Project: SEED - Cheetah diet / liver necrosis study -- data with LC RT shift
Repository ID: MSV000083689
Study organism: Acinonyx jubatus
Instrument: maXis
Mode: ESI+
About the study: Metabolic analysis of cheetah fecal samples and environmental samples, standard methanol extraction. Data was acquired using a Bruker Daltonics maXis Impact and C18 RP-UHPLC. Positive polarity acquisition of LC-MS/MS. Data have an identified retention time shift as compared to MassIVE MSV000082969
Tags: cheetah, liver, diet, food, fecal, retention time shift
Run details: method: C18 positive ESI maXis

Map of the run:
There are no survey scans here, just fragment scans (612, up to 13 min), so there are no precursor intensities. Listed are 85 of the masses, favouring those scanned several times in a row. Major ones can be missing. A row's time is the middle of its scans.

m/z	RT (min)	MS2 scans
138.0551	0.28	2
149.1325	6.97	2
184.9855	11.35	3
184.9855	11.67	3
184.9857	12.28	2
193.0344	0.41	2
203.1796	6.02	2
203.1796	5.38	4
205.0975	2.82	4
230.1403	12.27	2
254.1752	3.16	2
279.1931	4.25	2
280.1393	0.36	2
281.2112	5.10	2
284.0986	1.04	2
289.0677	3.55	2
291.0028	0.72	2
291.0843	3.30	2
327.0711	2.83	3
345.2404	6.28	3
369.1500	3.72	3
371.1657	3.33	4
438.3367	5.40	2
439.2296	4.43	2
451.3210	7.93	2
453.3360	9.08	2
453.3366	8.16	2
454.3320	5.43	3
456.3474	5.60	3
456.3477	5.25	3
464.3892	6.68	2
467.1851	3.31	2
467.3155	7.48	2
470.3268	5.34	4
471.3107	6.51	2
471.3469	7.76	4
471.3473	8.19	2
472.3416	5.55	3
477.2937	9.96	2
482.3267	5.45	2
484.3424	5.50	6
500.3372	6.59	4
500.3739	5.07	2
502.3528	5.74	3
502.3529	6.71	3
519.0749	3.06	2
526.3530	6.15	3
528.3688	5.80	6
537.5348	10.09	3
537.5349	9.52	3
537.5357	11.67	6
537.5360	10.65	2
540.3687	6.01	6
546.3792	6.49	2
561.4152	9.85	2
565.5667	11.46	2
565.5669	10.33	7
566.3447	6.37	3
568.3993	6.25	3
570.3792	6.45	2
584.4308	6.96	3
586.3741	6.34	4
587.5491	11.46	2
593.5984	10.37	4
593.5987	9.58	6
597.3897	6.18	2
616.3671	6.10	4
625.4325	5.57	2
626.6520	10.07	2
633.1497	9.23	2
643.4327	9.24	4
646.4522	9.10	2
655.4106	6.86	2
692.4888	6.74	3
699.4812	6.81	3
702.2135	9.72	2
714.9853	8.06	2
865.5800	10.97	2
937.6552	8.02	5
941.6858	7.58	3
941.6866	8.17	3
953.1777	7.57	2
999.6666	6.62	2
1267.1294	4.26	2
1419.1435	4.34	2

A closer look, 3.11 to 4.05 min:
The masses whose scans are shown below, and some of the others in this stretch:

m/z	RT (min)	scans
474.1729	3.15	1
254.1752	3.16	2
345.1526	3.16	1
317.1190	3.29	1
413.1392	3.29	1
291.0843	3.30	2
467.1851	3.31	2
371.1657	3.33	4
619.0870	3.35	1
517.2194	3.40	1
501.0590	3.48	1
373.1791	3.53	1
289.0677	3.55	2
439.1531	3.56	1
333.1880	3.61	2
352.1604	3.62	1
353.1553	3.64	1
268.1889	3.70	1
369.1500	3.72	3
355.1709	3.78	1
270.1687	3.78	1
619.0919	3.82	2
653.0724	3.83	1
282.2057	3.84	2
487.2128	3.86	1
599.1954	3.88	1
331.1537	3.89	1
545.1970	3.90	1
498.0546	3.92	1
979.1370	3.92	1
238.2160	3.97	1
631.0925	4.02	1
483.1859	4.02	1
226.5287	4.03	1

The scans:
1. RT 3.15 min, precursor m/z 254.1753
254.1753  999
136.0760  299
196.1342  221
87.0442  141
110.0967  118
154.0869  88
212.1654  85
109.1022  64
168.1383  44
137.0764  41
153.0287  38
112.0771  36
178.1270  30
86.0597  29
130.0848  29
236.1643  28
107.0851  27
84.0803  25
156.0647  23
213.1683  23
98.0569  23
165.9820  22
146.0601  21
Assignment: The ion is C14H24NO3+. (p = 0.93).
Fragment ions: 84.0803 C5H10N+; 86.0597 C4H8NO+; 87.0442 C4H7O2+; 107.0851 C8H11+; 109.1022 C8H13+; 110.0967 C7H12N+; 136.0760 C8H10NO+; 154.0869 C8H12NO2+; 168.1383 C10H18NO+; 196.1342 C11H18NO2+; 212.1654 C12H22NO2+; 236.1643 C14H22NO2+; 254.1753 C14H24NO3+ (precursor)

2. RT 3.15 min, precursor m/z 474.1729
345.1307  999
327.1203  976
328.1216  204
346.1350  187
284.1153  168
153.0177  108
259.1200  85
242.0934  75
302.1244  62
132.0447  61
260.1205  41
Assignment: Likely Folinic acid, Nc1nc(=O)c2c([nH]1)NCC(CNc1ccc(C(=O)NC(CCC(=O)O)C(=O)O)cc1)N2C=O (C20H23N7O7, [M+H]+). (p = 0.74). Class: Carboxylic acids and derivatives.
Structure candidates for C20H23N7O7 [M+H]+, most likely first: Folinic acid, Nc1nc(=O)c2c([nH]1)NCC(CNc1ccc(C(=O)NC(CCC(=O)O)C(=O)O)cc1)N2C=O: 0.74; CN1C(=O)c2nc(N)nc(=O)n2CC1CNc1ccc(C(=O)NC(CCC(=O)O)C(=O)O)cc1: 0.05; 10-Formyltetrahydrofolate, Nc1nc2c(c(=O)[nH]1)NC(CN(C=O)c1ccc(C(=O)NC(CCC(=O)O)C(=O)O)cc1)CN2: 0.03; other: 0.18
Fragment ions: 132.0447 C8H6NO+; 153.0177 C7H5O4+; 242.0934 C13H12N3O2+; 259.1200 C13H15N4O2+; 284.1153 C14H14N5O2+; 345.1307 C15H17N6O4+

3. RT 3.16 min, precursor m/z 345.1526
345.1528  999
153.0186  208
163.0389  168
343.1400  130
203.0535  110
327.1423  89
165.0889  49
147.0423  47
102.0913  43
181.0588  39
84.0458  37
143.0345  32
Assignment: Likely formula C15H22N4O4 ([M+Na]+, ion C15H22N4NaO4+). This ion alone may not settle the call. (p = 0.82).
Fragment ions: 102.0913 C5H12NO+; 147.0423 C7H8NaO2+; 153.0186 C7H5O4+; 163.0389 C9H7O3+; 165.0889 C8H14NaO2+; 181.0588 C6H10N2NaO3+; 203.0535 C7H8N4NaO2+; 327.1423 C15H20N4NaO3+; 345.1528 C15H22N4NaO4+ (precursor)

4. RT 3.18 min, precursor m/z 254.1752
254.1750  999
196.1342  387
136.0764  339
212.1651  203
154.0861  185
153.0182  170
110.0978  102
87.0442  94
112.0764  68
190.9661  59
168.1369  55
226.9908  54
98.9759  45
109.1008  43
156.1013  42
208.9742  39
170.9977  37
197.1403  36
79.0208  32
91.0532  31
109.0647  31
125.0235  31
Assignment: Best ion formula, uncertain: C14H24NO3+. (p = 0.74).
Structure candidates for C14H23NO3 [M+H]+, most likely first: O=C(O)C1CCCCC1C(=O)NC1CCCCC1: 0.10; CCC1OCCC1C(=O)N1CC2CCC(O)C2C1: 0.03; other: 0.87
Fragment ions: 87.0442 C4H7O2+; 109.0647 C7H9O+; 109.1008 C8H13+; 112.0764 C6H10NO+; 125.0235 C6H5O3+; 136.0764 C8H10NO+; 154.0861 C8H12NO2+; 156.1013 C8H14NO2+; 196.1342 C11H18NO2+; 212.1651 C12H22NO2+; 254.1750 C14H24NO3+ (precursor)

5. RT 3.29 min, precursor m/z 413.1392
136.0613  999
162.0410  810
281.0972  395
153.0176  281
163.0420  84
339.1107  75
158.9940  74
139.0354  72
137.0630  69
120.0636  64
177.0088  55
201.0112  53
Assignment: Formula C15H20N6O8, ion [M+H]+. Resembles N6-Threonylcarbamoyladenosine (N(C(=O)Nc1ncnc2c1ncn2C1OC(CO)C(O)C1O)C(C(=O)O)C(C)O) but not peak for peak; possibly an isomer.
Fragment ions: 162.0410 C6H4N5O+

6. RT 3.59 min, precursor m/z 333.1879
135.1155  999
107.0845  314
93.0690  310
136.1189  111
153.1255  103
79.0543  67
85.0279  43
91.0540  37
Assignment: Precursor loses C6H12O6 to 153.1255. By mass alone: 79.0543 C6H7+. No formula scored well. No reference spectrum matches.

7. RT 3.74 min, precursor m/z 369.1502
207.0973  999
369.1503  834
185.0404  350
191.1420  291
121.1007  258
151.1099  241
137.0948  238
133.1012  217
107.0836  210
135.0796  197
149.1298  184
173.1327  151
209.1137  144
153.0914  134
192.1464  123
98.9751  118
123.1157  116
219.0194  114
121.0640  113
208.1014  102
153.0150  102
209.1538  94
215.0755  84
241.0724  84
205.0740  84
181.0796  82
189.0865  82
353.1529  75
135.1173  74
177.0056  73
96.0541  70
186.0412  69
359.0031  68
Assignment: Precursor loses C6H10O5 to 207.0973. By mass alone: 173.1327 C13H17+, 135.1173 C10H15+, 133.1012 C10H13+, 121.1007 C9H13+. No formula scored well. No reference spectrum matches.

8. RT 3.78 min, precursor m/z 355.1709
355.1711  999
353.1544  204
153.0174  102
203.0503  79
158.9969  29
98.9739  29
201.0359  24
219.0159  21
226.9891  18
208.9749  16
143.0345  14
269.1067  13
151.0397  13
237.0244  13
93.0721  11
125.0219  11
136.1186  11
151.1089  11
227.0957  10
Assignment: Best ion formula, uncertain: C16H28NaO7+. This scan alone may not settle the call.

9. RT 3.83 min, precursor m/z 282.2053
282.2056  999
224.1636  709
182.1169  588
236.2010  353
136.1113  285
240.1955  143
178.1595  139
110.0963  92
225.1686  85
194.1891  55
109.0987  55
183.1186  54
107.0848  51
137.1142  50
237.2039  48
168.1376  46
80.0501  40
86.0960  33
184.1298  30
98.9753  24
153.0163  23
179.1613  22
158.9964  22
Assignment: Precursor loses C2H2O to 240.1955, CH2O2 to 236.2010. By mass alone: 110.0963 C7H12N+, 80.0501 C5H6N+. No formula scored well. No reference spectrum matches.

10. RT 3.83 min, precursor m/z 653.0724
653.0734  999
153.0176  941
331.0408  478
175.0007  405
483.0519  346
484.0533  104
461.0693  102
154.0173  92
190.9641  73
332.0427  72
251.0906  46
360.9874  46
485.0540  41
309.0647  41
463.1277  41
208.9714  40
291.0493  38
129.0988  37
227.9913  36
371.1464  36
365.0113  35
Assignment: Likely formula C28H22O17 ([M+Na]+, ion C28H22NaO17+). (p = 0.93).
Structure candidates for C28H22O17 [M+Na]+, most likely first: 3,4,5-tri-O-Galloylshikimic acid, O=C(O)C1=CC(OC(=O)c2cc(O)c(O)c(O)c2)C(OC(=O)c2cc(O)c(O)c(O)c2)C(OC(=O)c2cc(O)c(O)c(O)c2)C1: 0.42; other: 0.58
Fragment ions: 153.0176 C7H5O4+; 175.0007 C7H4NaO4+; 483.0519 C21H16NaO12+; 653.0734 C28H22NaO17+ (precursor)

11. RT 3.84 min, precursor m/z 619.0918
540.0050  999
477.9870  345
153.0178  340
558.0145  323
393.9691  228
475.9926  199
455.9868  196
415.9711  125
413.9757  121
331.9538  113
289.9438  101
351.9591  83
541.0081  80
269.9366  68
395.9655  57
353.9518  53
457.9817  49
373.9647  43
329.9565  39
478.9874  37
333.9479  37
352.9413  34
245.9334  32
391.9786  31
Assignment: Likely inorganic or metal-containing ion. (p = 0.80)

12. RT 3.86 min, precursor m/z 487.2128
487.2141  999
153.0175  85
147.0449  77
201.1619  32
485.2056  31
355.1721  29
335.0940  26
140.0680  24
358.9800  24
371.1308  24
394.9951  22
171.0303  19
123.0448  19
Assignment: Best ion formula, uncertain: C21H36NaO11+. This scan alone may not settle the call. (p = 0.53).
Fragment ions: 123.0448 C7H7O2+; 147.0449 C9H7O2+; 153.0175 C7H5O4+; 335.0940 C11H20NaO10+; 355.1721 C16H28NaO7+; 371.1308 C15H24NaO9+; 487.2141 C21H36NaO11+ (precursor)

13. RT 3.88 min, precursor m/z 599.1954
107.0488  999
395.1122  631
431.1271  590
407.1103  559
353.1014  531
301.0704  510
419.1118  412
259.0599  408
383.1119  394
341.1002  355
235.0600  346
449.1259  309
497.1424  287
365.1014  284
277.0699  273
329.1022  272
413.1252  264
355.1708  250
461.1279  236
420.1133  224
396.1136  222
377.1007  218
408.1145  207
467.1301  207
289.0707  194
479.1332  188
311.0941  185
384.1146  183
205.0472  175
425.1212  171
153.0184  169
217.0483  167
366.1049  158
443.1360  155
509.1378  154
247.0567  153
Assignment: [M+H]+ of C27H34O15; best candidate, uncertain: Phloretin + C-Hex, C-Hex, O=C(CCc1ccc(O)cc1)c1c(O)c(C2OC(CO)C(O)C(O)C2O)c(O)c(C2OC(CO)C(O)C(O)C2O)c1O.

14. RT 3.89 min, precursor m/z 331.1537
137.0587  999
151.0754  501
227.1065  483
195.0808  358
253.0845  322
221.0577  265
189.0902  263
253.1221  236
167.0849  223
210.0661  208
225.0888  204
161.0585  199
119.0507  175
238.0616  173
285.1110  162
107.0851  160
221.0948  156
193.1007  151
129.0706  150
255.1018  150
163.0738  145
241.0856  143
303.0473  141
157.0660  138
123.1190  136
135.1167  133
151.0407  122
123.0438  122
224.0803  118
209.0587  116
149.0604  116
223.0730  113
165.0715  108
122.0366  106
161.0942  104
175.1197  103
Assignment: Best ion formula, uncertain: C19H23O5+. The call may need more than this one scan.

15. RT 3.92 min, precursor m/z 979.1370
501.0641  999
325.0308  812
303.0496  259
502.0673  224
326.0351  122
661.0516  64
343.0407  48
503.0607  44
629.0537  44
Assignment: The ion is C42H36NaO26+. (p = 0.98). Class: Flavonoids.
Fragment ions: 303.0496 C15H11O7+; 325.0308 C15H10NaO7+; 501.0641 C21H18NaO13+; 629.0537 C29H18NaO15+

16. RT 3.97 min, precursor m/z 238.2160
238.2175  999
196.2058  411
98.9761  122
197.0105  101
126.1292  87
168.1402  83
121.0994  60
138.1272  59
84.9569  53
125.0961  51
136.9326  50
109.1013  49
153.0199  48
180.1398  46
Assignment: Best ion formula, uncertain: C15H28NO+.

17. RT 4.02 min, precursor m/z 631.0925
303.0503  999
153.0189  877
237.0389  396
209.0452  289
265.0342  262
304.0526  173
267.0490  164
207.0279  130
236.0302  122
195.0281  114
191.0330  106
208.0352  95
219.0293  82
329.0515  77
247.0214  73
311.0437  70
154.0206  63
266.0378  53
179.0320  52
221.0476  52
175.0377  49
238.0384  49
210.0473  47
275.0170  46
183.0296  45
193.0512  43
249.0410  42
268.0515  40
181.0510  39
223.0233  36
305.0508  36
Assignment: [M+H]+ of C28H22O17; a weak lead is O=C(OC1C(Oc2c(-c3ccc(O)c(O)c3)oc3cc(O)cc(O)c3c2=O)OC(C(=O)O)C(O)C1O)c1cc(O)c(O)c(O)c1 or something close to it. (p = 0.52). Class: Flavonoids.
Structure candidates for C28H22O17 [M+H]+, most likely first: O=C(OC1C(Oc2c(-c3ccc(O)c(O)c3)oc3cc(O)cc(O)c3c2=O)OC(C(=O)O)C(O)C1O)c1cc(O)c(O)c(O)c1: 0.35; other: 0.65
Fragment ions: 153.0189 C7H5O4+; 183.0296 C8H7O5+; 195.0281 C9H7O5+; 209.0452 C10H9O5+; 219.0293 C11H7O5+; 237.0389 C11H9O6+; 265.0342 C12H9O7+; 267.0490 C12H11O7+; 303.0503 C15H11O7+; 329.0515 C13H13O10+

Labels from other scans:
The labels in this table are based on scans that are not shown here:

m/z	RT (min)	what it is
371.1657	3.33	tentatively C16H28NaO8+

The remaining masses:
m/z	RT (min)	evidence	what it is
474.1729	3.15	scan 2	likely Folinic acid, C20H23N7O7 [M+H]+
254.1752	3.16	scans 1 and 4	C14H24NO3+
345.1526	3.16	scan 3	probably C15H22N4O4 [M+Na]+
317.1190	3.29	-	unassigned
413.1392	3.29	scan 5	tentatively N6-Threonylcarbamoyladenosine or an isomer, C15H20N6O8 [M+H]+
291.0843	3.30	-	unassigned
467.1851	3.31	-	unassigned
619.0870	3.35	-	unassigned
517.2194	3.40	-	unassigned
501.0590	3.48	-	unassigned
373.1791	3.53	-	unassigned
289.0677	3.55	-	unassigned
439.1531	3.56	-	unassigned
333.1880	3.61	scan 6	unassigned
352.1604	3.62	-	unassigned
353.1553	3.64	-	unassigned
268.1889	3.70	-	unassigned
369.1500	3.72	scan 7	unassigned
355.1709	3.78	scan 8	tentatively C16H28NaO7+
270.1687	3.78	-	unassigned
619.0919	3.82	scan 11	probably an inorganic or metal-containing ion
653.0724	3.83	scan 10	probably C28H22O17 [M+Na]+
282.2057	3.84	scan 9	unassigned
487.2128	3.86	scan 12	tentatively C21H36NaO11+
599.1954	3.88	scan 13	tentatively Phloretin + C-Hex, C-Hex, C27H34O15 [M+H]+
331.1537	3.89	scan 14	tentatively C19H23O5+
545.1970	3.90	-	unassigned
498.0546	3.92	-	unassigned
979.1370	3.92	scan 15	C42H36NaO26+
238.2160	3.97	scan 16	tentatively C15H28NO+
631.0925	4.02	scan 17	tentatively O=C(OC1C(Oc2c(-c3ccc(O)c(O)c3)oc3cc(O)cc(O)c3c2=O)OC(C(=O)O)C(O)C1O)c1cc(O)c(O)c(O)c1 or an isomer, C28H22O17 [M+H]+
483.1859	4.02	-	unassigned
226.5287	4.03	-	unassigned